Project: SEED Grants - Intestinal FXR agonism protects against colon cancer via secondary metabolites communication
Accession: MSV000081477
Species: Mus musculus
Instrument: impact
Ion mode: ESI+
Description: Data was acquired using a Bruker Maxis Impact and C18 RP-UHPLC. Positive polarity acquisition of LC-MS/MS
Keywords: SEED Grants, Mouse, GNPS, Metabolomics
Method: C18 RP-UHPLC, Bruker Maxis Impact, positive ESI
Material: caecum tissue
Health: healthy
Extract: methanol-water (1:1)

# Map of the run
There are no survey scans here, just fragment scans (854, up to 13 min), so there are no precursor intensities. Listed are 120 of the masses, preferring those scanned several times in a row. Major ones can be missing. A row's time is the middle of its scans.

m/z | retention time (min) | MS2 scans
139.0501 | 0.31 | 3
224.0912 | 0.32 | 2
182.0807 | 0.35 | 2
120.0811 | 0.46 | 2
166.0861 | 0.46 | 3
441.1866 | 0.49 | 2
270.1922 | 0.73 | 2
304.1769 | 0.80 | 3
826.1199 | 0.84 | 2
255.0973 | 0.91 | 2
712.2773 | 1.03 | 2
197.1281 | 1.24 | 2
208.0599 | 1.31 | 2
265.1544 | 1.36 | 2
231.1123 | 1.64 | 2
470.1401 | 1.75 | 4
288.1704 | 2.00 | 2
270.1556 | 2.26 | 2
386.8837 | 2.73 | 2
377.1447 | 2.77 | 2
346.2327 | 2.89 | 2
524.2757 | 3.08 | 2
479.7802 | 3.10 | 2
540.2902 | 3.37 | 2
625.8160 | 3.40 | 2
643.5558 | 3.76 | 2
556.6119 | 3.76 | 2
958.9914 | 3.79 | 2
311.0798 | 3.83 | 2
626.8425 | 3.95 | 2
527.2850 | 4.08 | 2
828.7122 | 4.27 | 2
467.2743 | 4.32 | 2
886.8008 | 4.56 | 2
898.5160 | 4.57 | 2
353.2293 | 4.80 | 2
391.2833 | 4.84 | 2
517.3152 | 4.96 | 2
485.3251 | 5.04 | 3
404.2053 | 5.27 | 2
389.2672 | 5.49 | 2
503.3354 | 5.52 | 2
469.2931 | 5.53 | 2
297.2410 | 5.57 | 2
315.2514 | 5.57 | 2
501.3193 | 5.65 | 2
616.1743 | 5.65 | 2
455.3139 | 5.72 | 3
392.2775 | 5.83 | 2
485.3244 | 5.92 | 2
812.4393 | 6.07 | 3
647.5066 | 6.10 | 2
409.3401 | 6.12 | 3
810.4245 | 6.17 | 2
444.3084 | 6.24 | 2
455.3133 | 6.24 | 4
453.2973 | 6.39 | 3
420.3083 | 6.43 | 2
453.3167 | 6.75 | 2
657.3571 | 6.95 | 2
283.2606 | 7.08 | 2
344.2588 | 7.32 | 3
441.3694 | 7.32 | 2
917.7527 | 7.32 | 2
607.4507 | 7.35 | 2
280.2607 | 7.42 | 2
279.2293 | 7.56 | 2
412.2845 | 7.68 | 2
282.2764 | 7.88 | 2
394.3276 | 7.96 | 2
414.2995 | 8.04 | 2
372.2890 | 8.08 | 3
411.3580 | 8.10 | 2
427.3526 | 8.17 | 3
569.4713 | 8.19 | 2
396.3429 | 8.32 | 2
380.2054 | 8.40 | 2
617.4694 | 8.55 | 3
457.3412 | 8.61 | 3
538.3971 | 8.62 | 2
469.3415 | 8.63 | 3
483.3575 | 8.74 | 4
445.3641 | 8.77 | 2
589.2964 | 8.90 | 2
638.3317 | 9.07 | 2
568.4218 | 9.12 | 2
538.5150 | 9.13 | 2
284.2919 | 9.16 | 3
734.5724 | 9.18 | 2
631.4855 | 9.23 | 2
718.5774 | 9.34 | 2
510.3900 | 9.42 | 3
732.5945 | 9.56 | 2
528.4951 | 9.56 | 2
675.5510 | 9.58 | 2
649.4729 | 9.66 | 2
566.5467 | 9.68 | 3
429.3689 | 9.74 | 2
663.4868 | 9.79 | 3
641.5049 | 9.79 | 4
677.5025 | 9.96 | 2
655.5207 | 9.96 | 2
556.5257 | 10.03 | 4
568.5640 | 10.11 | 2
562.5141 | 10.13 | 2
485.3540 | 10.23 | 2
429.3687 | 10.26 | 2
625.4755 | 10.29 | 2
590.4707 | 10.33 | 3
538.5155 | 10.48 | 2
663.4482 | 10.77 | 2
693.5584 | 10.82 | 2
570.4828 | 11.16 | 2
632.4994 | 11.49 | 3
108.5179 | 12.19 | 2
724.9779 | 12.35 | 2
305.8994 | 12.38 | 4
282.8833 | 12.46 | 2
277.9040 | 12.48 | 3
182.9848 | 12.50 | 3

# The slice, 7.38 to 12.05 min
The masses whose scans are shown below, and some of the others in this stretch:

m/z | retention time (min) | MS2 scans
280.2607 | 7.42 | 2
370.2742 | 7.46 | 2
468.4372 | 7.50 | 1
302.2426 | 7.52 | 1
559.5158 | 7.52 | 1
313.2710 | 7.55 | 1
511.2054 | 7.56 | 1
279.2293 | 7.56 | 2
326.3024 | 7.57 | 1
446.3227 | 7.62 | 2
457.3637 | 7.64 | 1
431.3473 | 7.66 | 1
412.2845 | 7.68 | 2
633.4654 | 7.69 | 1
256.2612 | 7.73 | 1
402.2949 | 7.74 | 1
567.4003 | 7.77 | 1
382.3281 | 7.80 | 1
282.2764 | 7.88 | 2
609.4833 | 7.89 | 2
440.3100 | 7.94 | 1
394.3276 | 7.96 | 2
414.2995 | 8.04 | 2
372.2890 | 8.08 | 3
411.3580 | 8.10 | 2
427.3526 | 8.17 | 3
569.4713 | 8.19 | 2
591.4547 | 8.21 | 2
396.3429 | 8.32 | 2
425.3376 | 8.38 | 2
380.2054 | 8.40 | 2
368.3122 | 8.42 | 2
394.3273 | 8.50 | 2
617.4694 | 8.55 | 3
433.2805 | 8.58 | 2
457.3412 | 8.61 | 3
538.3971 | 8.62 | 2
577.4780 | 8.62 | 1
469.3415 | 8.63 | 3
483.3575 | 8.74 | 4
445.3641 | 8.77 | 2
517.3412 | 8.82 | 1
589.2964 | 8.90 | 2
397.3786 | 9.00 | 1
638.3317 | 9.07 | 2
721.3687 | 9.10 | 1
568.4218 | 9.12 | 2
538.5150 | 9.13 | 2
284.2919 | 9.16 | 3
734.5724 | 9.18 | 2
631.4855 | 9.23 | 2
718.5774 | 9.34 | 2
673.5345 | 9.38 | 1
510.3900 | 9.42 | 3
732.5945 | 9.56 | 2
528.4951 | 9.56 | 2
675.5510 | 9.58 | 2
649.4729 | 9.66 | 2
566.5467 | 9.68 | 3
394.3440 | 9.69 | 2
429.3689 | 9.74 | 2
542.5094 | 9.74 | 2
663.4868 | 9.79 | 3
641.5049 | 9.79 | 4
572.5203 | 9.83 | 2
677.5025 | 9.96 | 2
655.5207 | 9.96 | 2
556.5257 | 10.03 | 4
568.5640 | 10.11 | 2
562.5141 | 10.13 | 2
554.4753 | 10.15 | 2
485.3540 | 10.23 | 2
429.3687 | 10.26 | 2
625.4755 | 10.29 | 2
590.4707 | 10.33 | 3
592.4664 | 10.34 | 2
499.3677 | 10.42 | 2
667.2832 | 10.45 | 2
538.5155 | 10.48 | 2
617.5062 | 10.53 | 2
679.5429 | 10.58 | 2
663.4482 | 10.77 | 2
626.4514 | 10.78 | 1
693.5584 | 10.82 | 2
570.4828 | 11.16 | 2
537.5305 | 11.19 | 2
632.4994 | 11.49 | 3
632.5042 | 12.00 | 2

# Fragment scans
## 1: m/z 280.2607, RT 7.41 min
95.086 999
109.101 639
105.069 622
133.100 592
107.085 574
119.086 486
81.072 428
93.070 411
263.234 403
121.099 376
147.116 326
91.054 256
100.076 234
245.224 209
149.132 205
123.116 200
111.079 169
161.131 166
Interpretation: Tentatively the lipid FA 18:2 amide (C18H33NO, [M+H]+). Confidence 0.64.
Assigned peaks: m/z 263.234 C18H31O+ loss of NH3; m/z 245.224 C18H29+ loss of H2O + NH3; m/z 149.132 C11H17+; m/z 147.116 C11H15+; m/z 133.100 C10H13+; m/z 123.116 C9H15+; m/z 121.099 C9H13+; m/z 119.086 C9H11+; m/z 111.079 C7H11O+; m/z 109.101 C8H13+; m/z 107.085 C8H11+; m/z 105.069 C8H9+; m/z 100.076 C5H10NO+; m/z 95.086 C7H11+; m/z 93.070 C7H9+; m/z 91.054 C7H7+

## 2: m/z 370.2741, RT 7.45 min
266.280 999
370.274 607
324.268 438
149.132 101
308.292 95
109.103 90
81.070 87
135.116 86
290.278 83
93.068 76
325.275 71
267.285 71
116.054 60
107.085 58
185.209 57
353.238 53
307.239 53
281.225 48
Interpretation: Ion C21H40NO2S+, likely [M+H]+ of C21H39NO2S; structure open. Confidence 0.81.
Assigned peaks: m/z 370.274 precursor; m/z 324.268 C20H38NS+ loss of CH2O2; m/z 308.292 C20H38NO+ loss of CH2OS; m/z 266.280 C18H36N+; m/z 149.132 C11H17+; m/z 135.116 C10H15+; m/z 116.054 C5H10NS+; m/z 107.085 C8H11+; m/z 93.068 C7H9+; m/z 81.070 C6H9+
Structure candidates for C21H39NO2S [M+H]+, most likely first: CCCCCCCCC=CCCCCCCCC1NC(C(=O)O)CS1 (in silico), p=0.20; CCCCCC=CCC=CCCCCCCCCNC(CS)C(=O)O, p=0.03; not listed, p=0.77

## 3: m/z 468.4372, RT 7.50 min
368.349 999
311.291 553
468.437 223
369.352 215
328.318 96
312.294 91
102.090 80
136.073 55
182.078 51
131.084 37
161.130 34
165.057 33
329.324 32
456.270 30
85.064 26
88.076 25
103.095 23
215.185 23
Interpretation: [M+H]+ of C29H57NO3; a weak lead is CCCCCCCCCCCCCCCCCC(=O)OCCN1C(C)(C)CC(O)CC1(C)C or something close to it. Confidence 0.60.
Assigned peaks: m/z 468.437 precursor; m/z 368.349 C23H46NO2+; m/z 328.318 C20H42NO2+; m/z 311.291 C20H39O2+; m/z 102.090 C5H12NO+

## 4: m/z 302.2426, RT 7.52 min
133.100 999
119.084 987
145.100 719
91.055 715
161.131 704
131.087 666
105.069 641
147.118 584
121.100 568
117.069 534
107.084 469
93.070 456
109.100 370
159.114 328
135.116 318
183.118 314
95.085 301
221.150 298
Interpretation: Ion formula C20H32NO+; adduct and structure open. Confidence 0.98.
Assigned peaks: m/z 161.131 C12H17+; m/z 147.118 C11H15+; m/z 145.100 C11H13+; m/z 135.116 C10H15+; m/z 133.100 C10H13+; m/z 131.087 C10H11+; m/z 121.100 C9H13+; m/z 119.084 C9H11+; m/z 117.069 C9H9+; m/z 109.100 C8H13+; m/z 107.084 C8H11+; m/z 105.069 C8H9+; m/z 95.085 C7H11+; m/z 93.070 C7H9+; m/z 91.055 C7H7+

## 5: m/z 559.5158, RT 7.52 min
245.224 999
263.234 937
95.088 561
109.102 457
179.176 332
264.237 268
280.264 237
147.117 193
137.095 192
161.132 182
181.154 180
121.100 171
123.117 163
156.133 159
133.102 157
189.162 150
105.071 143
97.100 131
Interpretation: Ion formula C36H67N2O2+; adduct and structure open. Confidence 0.99.
Assigned peaks: m/z 280.264 C18H34NO+; m/z 263.234 C18H31O+; m/z 189.162 C14H21+; m/z 161.132 C12H17+; m/z 147.117 C11H15+; m/z 137.095 C9H13O+; m/z 133.102 C10H13+; m/z 123.117 C9H15+; m/z 121.100 C9H13+; m/z 109.102 C8H13+; m/z 105.071 C8H9+; m/z 97.100 C7H13+

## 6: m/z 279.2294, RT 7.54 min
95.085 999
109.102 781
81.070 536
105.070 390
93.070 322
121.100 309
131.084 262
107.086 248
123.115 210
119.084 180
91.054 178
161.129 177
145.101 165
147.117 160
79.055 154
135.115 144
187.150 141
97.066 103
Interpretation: Tentative: FA 18:3 (C18H30O2, [M+H]+). Compound class: fatty acid.
Assigned peaks: m/z 147.117 C11H15+; m/z 145.101 C11H13+; m/z 135.115 C10H15+; m/z 131.084 C10H11+; m/z 123.115 C9H15+; m/z 121.100 C9H13+; m/z 119.084 C9H11+; m/z 109.102 C8H13+; m/z 107.086 C8H11+; m/z 105.070 C8H9+; m/z 97.066 C6H9O+; m/z 95.085 C7H11+; m/z 93.070 C7H9+; m/z 91.054 C7H7+; m/z 81.070 C6H9+; m/z 79.055 C6H7+

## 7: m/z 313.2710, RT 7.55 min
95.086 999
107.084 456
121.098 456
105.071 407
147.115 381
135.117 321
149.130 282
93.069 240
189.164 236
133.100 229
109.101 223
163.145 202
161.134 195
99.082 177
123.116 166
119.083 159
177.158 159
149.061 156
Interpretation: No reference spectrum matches. No formula scored well. Fragments with one fitting formula: 95.086 C7H11+.

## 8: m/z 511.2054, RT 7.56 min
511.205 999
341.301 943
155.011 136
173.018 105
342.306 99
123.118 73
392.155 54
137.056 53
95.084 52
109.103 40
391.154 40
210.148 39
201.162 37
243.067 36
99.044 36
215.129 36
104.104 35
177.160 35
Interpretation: Tentative composition C30H32NaO6+. This ion alone may not settle the call.

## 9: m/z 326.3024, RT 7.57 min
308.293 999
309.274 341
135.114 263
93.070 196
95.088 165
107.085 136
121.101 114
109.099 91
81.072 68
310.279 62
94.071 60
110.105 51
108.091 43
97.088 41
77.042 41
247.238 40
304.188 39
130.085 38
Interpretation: Ion C20H40NO2+, likely [M+H]+ of C20H39NO2; structure open. Confidence 0.79.
Assigned peaks: m/z 308.293 C20H38NO+ loss of H2O; m/z 121.101 C9H13+; m/z 107.085 C8H11+; m/z 93.070 C7H9+

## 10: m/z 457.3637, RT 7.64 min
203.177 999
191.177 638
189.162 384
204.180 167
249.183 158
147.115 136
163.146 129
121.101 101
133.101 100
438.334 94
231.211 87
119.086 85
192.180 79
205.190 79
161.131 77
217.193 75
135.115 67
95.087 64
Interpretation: [M+H]+ of C30H48O3; a weak lead is Oleanolic acid, CC1(C)CCC2(C(=O)O)CCC3(C)C(=CCC4C5(C)CCC(O)C(C)(C)C5CCC43C)C2C1 or something close to it. Confidence 0.68. Class: Prenol lipids.
Assigned peaks: m/z 249.183 C16H25O2+; m/z 231.211 C17H27+; m/z 217.193 C16H25+; m/z 203.177 C15H23+; m/z 191.177 C14H23+; m/z 189.162 C14H21+; m/z 163.146 C12H19+; m/z 161.131 C12H17+; m/z 147.115 C11H15+; m/z 135.115 C10H15+; m/z 133.101 C10H13+; m/z 121.101 C9H13+; m/z 119.086 C9H11+; m/z 95.087 C7H11+
Structure candidates for C30H48O3 [M+H]+, most likely first: Oleanolic acid, CC1(C)CCC2(C(=O)O)CCC3(C)C(=CCC4C5(C)CCC(O)C(C)(C)C5CCC43C)C2C1, p=0.21; Ursolic acid, CC1CCC2(C(=O)O)CCC3(C)C(=CCC4C5(C)CCC(O)C(C)(C)C5CCC43C)C2C1C, p=0.12; Katonic acid, CC1(C(=O)O)CCC2(C)CCC3(C)C(=CCC4C5(C)CCC(O)C(C)(C)C5CCC43C)C2C1, p=0.07; Ursolic acid (Malol), CC1CC(C(=O)O)C2CCC3(C)C(=CCC4C5(C)CCC(O)C(C)(C)C5CCC43C)C2C1C, p=0.05; Oleanolic Acid (Caryophyllin), CC1(C)CC(C(=O)O)C2CCC3(C)C(=CCC4C5(C)CCC(O)C(C)(C)C5CCC43C)C2C1, p=0.05; not listed, p=0.50

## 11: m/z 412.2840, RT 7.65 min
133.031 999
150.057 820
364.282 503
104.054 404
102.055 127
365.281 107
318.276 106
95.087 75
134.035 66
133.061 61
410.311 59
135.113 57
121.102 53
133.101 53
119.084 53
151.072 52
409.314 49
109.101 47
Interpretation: Tentatively the lipid FA 18:2 amide of methionine (C23H41NO3S, [M+H]+). Confidence 0.59.
Assigned peaks: m/z 364.282 C22H38NO3+ loss of CH4S; m/z 318.276 C21H36NO+ loss of C2H6O2S; m/z 150.057 C5H12NO2S+; m/z 133.101 C10H13+; m/z 133.031 C5H9O2S+; m/z 121.102 C9H13+; m/z 119.084 C9H11+; m/z 109.101 C8H13+; m/z 104.054 C4H10NS+; m/z 102.055 C4H8NO2+; m/z 95.087 C7H11+

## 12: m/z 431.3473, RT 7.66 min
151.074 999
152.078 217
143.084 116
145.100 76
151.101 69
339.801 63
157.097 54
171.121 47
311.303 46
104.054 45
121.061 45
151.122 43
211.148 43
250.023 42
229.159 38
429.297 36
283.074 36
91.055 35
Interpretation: Tentative composition C28H47O3+. A better scan would help confirm this. Confidence 0.76.
Assigned peaks: m/z 211.148 C16H19+; m/z 151.074 C9H11O2+; m/z 145.100 C11H13+; m/z 143.084 C11H11+

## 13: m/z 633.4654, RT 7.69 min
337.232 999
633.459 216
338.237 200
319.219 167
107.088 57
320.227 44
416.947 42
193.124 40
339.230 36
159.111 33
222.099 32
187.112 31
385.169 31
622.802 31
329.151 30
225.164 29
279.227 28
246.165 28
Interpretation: Tentative composition C36H66NaO7+. Confidence 0.71.
Structure candidates for C36H66O7 [M+Na]+, most likely first: CCCCCC=CCC(O)C(O)CCCCCCCC(=O)OC(CCCCCCCC(=O)O)C(O)CC=CCCCCC (in silico), p=0.06; CCCCCC=CCC(O)C(O)CCCCCCCC(=O)OC(CC=CCCCCC)C(O)CCCCCCCC(=O)O (in silico), p=0.03; CCCCCCC(O)CC=CCCCCCCC(O)C(=O)OC(CCCCCCC=CCC(O)CCCCCC)C(=O)O (in silico), p=0.03; not listed, p=0.88

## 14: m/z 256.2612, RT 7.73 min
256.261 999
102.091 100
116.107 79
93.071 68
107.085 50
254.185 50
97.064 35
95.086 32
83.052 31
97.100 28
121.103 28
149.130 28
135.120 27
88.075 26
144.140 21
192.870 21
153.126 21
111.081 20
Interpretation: Tentative composition C16H34NO+.

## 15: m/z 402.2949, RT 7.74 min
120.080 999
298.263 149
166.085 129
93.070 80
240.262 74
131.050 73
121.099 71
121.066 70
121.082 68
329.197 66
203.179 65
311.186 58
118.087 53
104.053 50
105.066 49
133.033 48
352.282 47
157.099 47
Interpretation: Ion C25H40NO3+, likely [M+H]+ of C25H39NO3; structure open. Confidence 0.80. Class: Carboxylic acids and derivatives.
Assigned peaks: m/z 352.282 C21H38NO3+ loss of C4H2; m/z 203.179 C15H23+; m/z 166.085 C9H12NO2+; m/z 157.099 C12H13+; m/z 131.050 C9H7O+; m/z 121.099 C9H13+; m/z 121.066 C8H9O+; m/z 120.080 C8H10N+; m/z 118.087 C5H12NO2+; m/z 93.070 C7H9+

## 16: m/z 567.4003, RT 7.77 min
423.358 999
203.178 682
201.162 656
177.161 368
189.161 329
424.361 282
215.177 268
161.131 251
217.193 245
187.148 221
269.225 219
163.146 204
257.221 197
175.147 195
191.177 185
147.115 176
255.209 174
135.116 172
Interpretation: Tentative composition C36H55O5+. A better scan would help confirm this. Confidence 0.81.
Assigned peaks: m/z 423.358 C30H47O+; m/z 269.225 C20H29+; m/z 255.209 C19H27+; m/z 217.193 C16H25+; m/z 215.177 C16H23+; m/z 203.178 C15H23+; m/z 201.162 C15H21+; m/z 191.177 C14H23+; m/z 189.161 C14H21+; m/z 187.148 C14H19+; m/z 175.147 C13H19+; m/z 163.146 C12H19+; m/z 161.131 C12H17+; m/z 147.115 C11H15+; m/z 135.116 C10H15+

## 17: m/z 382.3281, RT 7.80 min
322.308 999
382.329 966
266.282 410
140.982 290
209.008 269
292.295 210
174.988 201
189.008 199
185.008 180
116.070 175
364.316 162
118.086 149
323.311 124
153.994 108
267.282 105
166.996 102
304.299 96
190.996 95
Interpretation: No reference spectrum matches. Tentative formulas, best first: C23H44NO3+, score 0.85. Top candidate: [M+H]+ of C23H43NO3. Assuming C23H44NO3+: fragments: 364.316 C23H42NO2+, 322.308 C21H40NO+, 304.299 C21H38N+, 292.295 C20H38N+, 266.282 C18H36N+, 118.086 C5H12NO2+, 116.070 C5H10NO2+. Mass differences fit H2O to 364.316, C2H4O2 to 322.308.

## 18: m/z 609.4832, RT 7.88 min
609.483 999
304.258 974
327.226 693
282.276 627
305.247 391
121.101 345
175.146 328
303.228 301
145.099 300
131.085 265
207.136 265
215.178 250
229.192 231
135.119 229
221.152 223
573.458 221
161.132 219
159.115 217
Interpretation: Tentative composition C40H65O4+. A better scan would help confirm this. Confidence 0.86.
Assigned peaks: m/z 609.483 precursor; m/z 305.247 C20H33O2+; m/z 303.228 C20H31O2+; m/z 229.192 C17H25+; m/z 221.152 C14H21O2+; m/z 215.178 C16H23+; m/z 207.136 C13H19O2+; m/z 175.146 C13H19+; m/z 161.132 C12H17+; m/z 159.115 C12H15+; m/z 145.099 C11H13+; m/z 131.085 C10H11+; m/z 121.101 C9H13+

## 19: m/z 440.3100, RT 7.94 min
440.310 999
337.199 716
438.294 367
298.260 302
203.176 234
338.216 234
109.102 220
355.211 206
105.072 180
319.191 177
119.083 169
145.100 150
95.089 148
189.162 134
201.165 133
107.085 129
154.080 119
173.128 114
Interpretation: Probably FA 20:4 amide of leucine, C26H43NO3, as [M+Na]+. This ion alone may not settle the call. Confidence 0.72.
Assigned peaks: m/z 440.310 precursor; m/z 201.165 C15H21+; m/z 145.100 C11H13+; m/z 109.102 C8H13+; m/z 107.085 C8H11+

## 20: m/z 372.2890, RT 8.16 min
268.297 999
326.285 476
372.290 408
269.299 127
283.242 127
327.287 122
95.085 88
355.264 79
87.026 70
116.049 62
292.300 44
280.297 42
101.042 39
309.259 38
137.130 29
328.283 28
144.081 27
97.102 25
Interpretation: Ion C21H42NO2S+, likely [M+H]+ of C21H41NO2S; structure open. Confidence 0.93. Class: Carboxylic acids and derivatives.
Assigned peaks: m/z 372.290 precursor; m/z 355.264 C21H39O2S+ loss of NH3; m/z 326.285 C20H40NS+ loss of CH2O2; m/z 292.300 C20H38N+ loss of CH4O2S; m/z 283.242 C18H35S+ loss of C3H7NO2; m/z 280.297 C19H38N+ loss of C2H4O2S; m/z 268.297 C18H38N+; m/z 95.085 C7H11+; m/z 87.026 C4H7S+
Structure candidates for C21H41NO2S [M+H]+, most likely first: CCCCCCCCCCCCCCCCCC1NC(C(=O)O)CS1 (in silico), p=0.22; not listed, p=0.78

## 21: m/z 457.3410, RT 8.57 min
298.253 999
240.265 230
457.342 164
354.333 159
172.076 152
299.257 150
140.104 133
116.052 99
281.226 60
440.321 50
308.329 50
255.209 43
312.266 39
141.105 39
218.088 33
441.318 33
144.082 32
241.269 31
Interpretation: Ion C25H49N2O3S+, likely [M+H]+ of C25H48N2O3S; structure open. Confidence 0.93. Class: Carboxylic acids and derivatives.
Assigned peaks: m/z 457.342 precursor; m/z 440.321 C25H46NO3S+ loss of NH3; m/z 354.333 C22H44NO2+; m/z 308.329 C21H42N+; m/z 298.253 C18H36NS+; m/z 281.226 C18H33S+; m/z 240.265 C16H34N+; m/z 172.076 C11H10NO+; m/z 116.052 C5H10NS+

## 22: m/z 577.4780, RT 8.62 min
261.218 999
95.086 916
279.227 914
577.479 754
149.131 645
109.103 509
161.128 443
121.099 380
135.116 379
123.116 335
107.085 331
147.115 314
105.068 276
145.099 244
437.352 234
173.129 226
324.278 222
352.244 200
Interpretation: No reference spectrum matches. Tentative formulas, best first: C31H65N2O7+, score 0.09.

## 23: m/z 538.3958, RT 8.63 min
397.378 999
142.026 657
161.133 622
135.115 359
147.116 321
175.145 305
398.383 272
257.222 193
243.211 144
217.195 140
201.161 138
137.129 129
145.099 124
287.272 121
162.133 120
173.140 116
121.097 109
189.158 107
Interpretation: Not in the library, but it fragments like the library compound (CC(C)CCCC(C)C1CCC2C3CC=C4CC(OP(=O)(O)OCCN)CCC4(C)C3CCC12C) offset by +28.0313 = +C2H4. So [M+H]+ of C31H56NO4P. The link is tentative.
Assigned peaks: m/z 397.378 C29H49+; m/z 287.272 C21H35+; m/z 243.211 C18H27+; m/z 217.195 C16H25+; m/z 201.161 C15H21+; m/z 161.133 C12H17+; m/z 147.116 C11H15+; m/z 145.099 C11H13+; m/z 142.026 C2H9NO4P+; m/z 135.115 C10H15+

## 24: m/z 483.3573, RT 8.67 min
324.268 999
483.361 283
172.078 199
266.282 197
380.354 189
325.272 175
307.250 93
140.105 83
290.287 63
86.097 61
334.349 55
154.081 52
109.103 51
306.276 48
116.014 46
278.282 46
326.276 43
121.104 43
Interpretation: Ion C27H51N2O3S+, likely [M+H]+ of C27H50N2O3S; structure open. Confidence 0.91. Class: Carboxylic acids and derivatives.
Assigned peaks: m/z 483.361 precursor; m/z 380.354 C24H46NO2+; m/z 334.349 C23H44N+; m/z 324.268 C20H38NS+; m/z 306.276 C20H36NO+; m/z 278.282 C19H36N+; m/z 266.282 C18H36N+; m/z 172.078 C8H14NOS+; m/z 140.105 C8H14NO+; m/z 86.097 C5H12N+

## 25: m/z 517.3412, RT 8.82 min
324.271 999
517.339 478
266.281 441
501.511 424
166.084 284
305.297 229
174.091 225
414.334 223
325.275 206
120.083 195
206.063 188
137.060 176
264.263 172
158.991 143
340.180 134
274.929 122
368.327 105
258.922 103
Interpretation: Ion C30H49N2O3S+, likely [M+H]+ of C30H48N2O3S; structure open. A better scan would help confirm this. Confidence 0.89.
Assigned peaks: m/z 517.339 precursor; m/z 414.334 C27H44NO2+; m/z 305.297 C20H37N2+; m/z 266.281 C18H36N+; m/z 206.063 C11H12NOS+; m/z 174.091 C11H12NO+; m/z 166.084 C9H12NO2+; m/z 137.060 C8H9O2+; m/z 120.083 C5H14NS+
Structure candidates for C30H48N2O3S [M+H]+, most likely first: CCCCCC=CCC=CCCCCCCCCNC(CS)C(=O)NC(Cc1ccccc1)C(=O)O (in silico), p=0.13; O=C(O)C(Cc1ccccc1)NC(=O)C1CSC2(CCCCCCCCCCCCCCCCC2)N1 (in silico), p=0.04; not listed, p=0.83

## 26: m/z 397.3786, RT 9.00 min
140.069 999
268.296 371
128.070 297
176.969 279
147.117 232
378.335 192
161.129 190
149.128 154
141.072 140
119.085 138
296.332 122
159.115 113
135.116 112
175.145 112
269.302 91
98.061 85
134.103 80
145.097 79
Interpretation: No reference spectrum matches. Tentative formulas, best first: C24H49N2O2+, score 0.14.

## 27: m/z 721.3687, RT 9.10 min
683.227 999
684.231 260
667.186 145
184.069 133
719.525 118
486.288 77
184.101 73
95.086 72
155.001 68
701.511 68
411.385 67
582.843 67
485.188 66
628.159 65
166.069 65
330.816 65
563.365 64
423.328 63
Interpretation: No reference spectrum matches. No formula scored well. Fragments with one fitting formula: 95.086 C7H11+.

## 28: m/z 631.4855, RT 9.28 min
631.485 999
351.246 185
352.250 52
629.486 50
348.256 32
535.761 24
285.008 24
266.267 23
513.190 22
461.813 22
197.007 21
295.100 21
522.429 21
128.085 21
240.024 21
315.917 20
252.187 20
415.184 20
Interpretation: Tentative composition C37H68NaO6+. A better scan would help confirm this.

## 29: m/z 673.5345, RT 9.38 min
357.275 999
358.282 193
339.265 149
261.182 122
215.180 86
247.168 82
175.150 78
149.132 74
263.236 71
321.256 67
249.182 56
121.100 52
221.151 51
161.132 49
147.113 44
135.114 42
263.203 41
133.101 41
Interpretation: Tentative composition C42H73O6+. Confidence 0.55.
Assigned peaks: m/z 357.275 C24H37O2+; m/z 339.265 C24H35O+; m/z 321.256 C24H33+; m/z 263.236 C18H31O+; m/z 263.203 C17H27O2+; m/z 261.182 C17H25O2+; m/z 249.182 C16H25O2+; m/z 247.168 C16H23O2+; m/z 221.151 C14H21O2+; m/z 215.180 C16H23+; m/z 175.150 C13H19+; m/z 161.132 C12H17+; m/z 149.132 C11H17+; m/z 133.101 C10H13+; m/z 121.100 C9H13+
Structure candidates for C42H72O6 [M+H]+, most likely first: CCCCCCC(O)CC=CCCCCCCCC(=O)OC1CCC2(C)C(CCC3C2CC(O)C2(C)C(C(C)CCC(=O)O)CCC32)C1 (in silico), p=0.07; CCCCCCC(O)CC=CCCCCCCCC(=O)OC1CCC2(C)C(C1)CC(O)C1C2CCC2(C)C(C(C)CCC(=O)O)CCC12 (in silico), p=0.04; not listed, p=0.89

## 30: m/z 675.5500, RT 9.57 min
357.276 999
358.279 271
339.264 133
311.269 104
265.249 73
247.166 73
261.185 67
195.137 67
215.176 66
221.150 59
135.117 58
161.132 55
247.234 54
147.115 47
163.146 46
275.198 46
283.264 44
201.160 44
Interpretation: Ion formula C42H75O6+; adduct and structure open. Confidence 0.90. Class: Steroids and steroid derivatives.
Assigned peaks: m/z 357.276 C24H37O2+; m/z 339.264 C24H35O+; m/z 311.269 C23H35+; m/z 283.264 C18H35O2+; m/z 275.198 C18H27O2+; m/z 265.249 C18H33O+; m/z 261.185 C17H25O2+; m/z 247.166 C16H23O2+; m/z 215.176 C16H23+; m/z 195.137 C12H19O2+; m/z 163.146 C12H19+; m/z 161.132 C12H17+; m/z 147.115 C11H15+; m/z 135.117 C10H15+

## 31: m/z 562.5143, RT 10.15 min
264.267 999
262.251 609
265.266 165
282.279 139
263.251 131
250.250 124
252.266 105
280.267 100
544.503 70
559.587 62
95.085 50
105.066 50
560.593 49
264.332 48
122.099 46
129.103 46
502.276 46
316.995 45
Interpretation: Cer 36:3;O2, C36H67NO3, [M+H]+; ceramide by its class-specific fragments.
Assigned peaks: m/z 544.503 C36H66NO2+ loss of H2O; m/z 282.279 C18H36NO+; m/z 264.267 C18H34N+; m/z 262.251 C18H32N+; m/z 252.266 C17H34N+; m/z 250.250 C17H32N+; m/z 95.085 C7H11+

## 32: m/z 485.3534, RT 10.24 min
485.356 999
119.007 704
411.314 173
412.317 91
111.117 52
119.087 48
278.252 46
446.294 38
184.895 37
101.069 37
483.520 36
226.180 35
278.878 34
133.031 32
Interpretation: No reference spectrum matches. No formula scored well. Fragments with one fitting formula: 111.117 C8H15+, 101.069 C4H9N2O+.

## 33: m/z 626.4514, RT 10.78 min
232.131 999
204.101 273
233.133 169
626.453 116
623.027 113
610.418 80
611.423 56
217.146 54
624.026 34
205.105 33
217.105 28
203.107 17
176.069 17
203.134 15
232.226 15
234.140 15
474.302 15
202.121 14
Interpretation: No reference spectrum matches. Tentative formulas, best first: C35H65NO6P+, score 0.30.

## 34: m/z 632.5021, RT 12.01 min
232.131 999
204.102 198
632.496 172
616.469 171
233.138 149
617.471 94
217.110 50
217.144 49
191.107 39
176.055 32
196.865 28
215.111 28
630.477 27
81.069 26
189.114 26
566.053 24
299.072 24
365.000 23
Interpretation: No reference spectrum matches. Tentative formulas, best first: C35H71NO6P+, score 0.10.

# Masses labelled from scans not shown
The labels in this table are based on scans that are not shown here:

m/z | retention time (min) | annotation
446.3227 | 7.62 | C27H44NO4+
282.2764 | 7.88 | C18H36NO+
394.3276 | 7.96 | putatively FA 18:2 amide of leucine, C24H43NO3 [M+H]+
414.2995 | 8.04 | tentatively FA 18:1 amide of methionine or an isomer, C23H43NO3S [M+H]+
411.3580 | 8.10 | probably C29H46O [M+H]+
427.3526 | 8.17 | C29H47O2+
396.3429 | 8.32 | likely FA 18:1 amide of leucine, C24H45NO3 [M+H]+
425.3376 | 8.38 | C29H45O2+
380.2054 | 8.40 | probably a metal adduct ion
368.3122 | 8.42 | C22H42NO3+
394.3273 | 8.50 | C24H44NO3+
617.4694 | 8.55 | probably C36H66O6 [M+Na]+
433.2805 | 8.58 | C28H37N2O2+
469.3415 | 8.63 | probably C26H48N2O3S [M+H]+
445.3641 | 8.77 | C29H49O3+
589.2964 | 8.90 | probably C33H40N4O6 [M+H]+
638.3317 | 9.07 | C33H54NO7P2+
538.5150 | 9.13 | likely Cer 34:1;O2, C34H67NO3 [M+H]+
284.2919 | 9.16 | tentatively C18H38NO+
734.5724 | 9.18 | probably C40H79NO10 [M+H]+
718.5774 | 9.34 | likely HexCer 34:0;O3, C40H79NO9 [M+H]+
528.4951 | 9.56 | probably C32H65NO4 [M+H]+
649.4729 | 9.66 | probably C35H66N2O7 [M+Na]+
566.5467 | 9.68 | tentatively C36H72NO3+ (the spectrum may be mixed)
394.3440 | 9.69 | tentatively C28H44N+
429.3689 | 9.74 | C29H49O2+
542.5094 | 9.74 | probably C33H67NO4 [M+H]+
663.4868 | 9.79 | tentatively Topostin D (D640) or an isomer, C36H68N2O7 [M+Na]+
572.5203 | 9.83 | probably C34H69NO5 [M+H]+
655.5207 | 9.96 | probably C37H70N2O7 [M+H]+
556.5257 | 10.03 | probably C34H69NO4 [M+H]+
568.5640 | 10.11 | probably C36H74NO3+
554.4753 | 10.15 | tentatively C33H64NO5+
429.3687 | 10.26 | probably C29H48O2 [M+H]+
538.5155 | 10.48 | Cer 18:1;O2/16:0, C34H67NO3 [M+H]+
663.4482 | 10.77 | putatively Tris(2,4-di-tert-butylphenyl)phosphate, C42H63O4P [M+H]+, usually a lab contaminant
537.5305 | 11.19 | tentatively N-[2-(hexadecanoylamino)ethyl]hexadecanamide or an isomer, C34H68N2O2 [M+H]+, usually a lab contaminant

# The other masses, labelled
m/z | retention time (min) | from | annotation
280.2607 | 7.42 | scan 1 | tentatively FA 18:2 amide, C18H33NO [M+H]+
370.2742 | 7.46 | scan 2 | probably C21H39NO2S [M+H]+
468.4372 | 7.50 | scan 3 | tentatively CCCCCCCCCCCCCCCCCC(=O)OCCN1C(C)(C)CC(O)CC1(C)C or an isomer, C29H57NO3 [M+H]+, usually a lab contaminant
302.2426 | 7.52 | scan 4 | C20H32NO+
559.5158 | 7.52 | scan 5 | C36H67N2O2+
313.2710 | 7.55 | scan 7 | not assigned
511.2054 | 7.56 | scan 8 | tentatively C30H32NaO6+
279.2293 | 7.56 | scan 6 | tentatively FA 18:3 or an isomer, C18H30O2 [M+H]+
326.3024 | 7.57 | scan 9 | probably C20H39NO2 [M+H]+
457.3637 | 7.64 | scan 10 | tentatively Oleanolic acid or an isomer, C30H48O3 [M+H]+
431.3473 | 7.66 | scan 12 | tentatively C28H47O3+
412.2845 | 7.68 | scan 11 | tentatively FA 18:2 amide of methionine, C23H41NO3S [M+H]+
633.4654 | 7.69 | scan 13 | tentatively C36H66NaO7+
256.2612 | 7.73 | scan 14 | tentatively C16H34NO+
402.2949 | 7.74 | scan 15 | probably C25H39NO3 [M+H]+
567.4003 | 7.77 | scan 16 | tentatively C36H55O5+
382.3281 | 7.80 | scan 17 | not assigned
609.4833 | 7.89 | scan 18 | tentatively C40H65O4+
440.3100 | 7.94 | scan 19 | likely FA 20:4 amide of leucine, C26H43NO3 [M+Na]+
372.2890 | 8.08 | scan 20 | probably C21H41NO2S [M+H]+
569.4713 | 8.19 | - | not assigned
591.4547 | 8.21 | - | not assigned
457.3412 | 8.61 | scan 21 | probably C25H48N2O3S [M+H]+
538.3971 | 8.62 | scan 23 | probably C31H56NO4P [M+H]+
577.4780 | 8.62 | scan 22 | not assigned
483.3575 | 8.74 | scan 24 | probably C27H50N2O3S [M+H]+
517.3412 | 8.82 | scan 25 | probably C30H48N2O3S [M+H]+
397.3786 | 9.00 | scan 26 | not assigned
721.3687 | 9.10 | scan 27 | not assigned
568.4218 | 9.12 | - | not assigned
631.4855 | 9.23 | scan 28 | tentatively C37H68NaO6+
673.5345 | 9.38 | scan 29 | tentatively C42H73O6+
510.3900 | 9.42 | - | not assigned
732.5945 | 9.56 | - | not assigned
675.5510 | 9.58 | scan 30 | C42H75O6+
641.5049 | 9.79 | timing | probably [M+H]+ of the molecule that gives 663.4868 (tentatively Topostin D (D640) or an isomer)
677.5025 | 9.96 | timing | probably [M+Na]+ of the molecule that gives 655.5207 (C37H70N2O7)
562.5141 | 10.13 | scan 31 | Cer 36:3;O2, C36H67NO3 [M+H]+
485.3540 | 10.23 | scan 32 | not assigned
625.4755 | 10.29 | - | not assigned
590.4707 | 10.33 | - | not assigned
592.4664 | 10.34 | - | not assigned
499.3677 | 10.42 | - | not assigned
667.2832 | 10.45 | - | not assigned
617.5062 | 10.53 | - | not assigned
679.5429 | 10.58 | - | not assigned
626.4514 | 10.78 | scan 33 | not assigned
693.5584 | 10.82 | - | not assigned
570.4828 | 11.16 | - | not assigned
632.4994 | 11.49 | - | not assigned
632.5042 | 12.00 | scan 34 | not assigned

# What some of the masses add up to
- At 9.79 min, 2 masses probably come from one molecule, tentatively Topostin D (D640) or an isomer (C36H68N2O7): 663.4868 [M+Na]+ and 641.5049 [M+H]+.
- At 9.96 min, 2 masses probably come from one molecule, C37H70N2O7: 655.5207 [M+H]+ and 677.5025 [M+Na]+.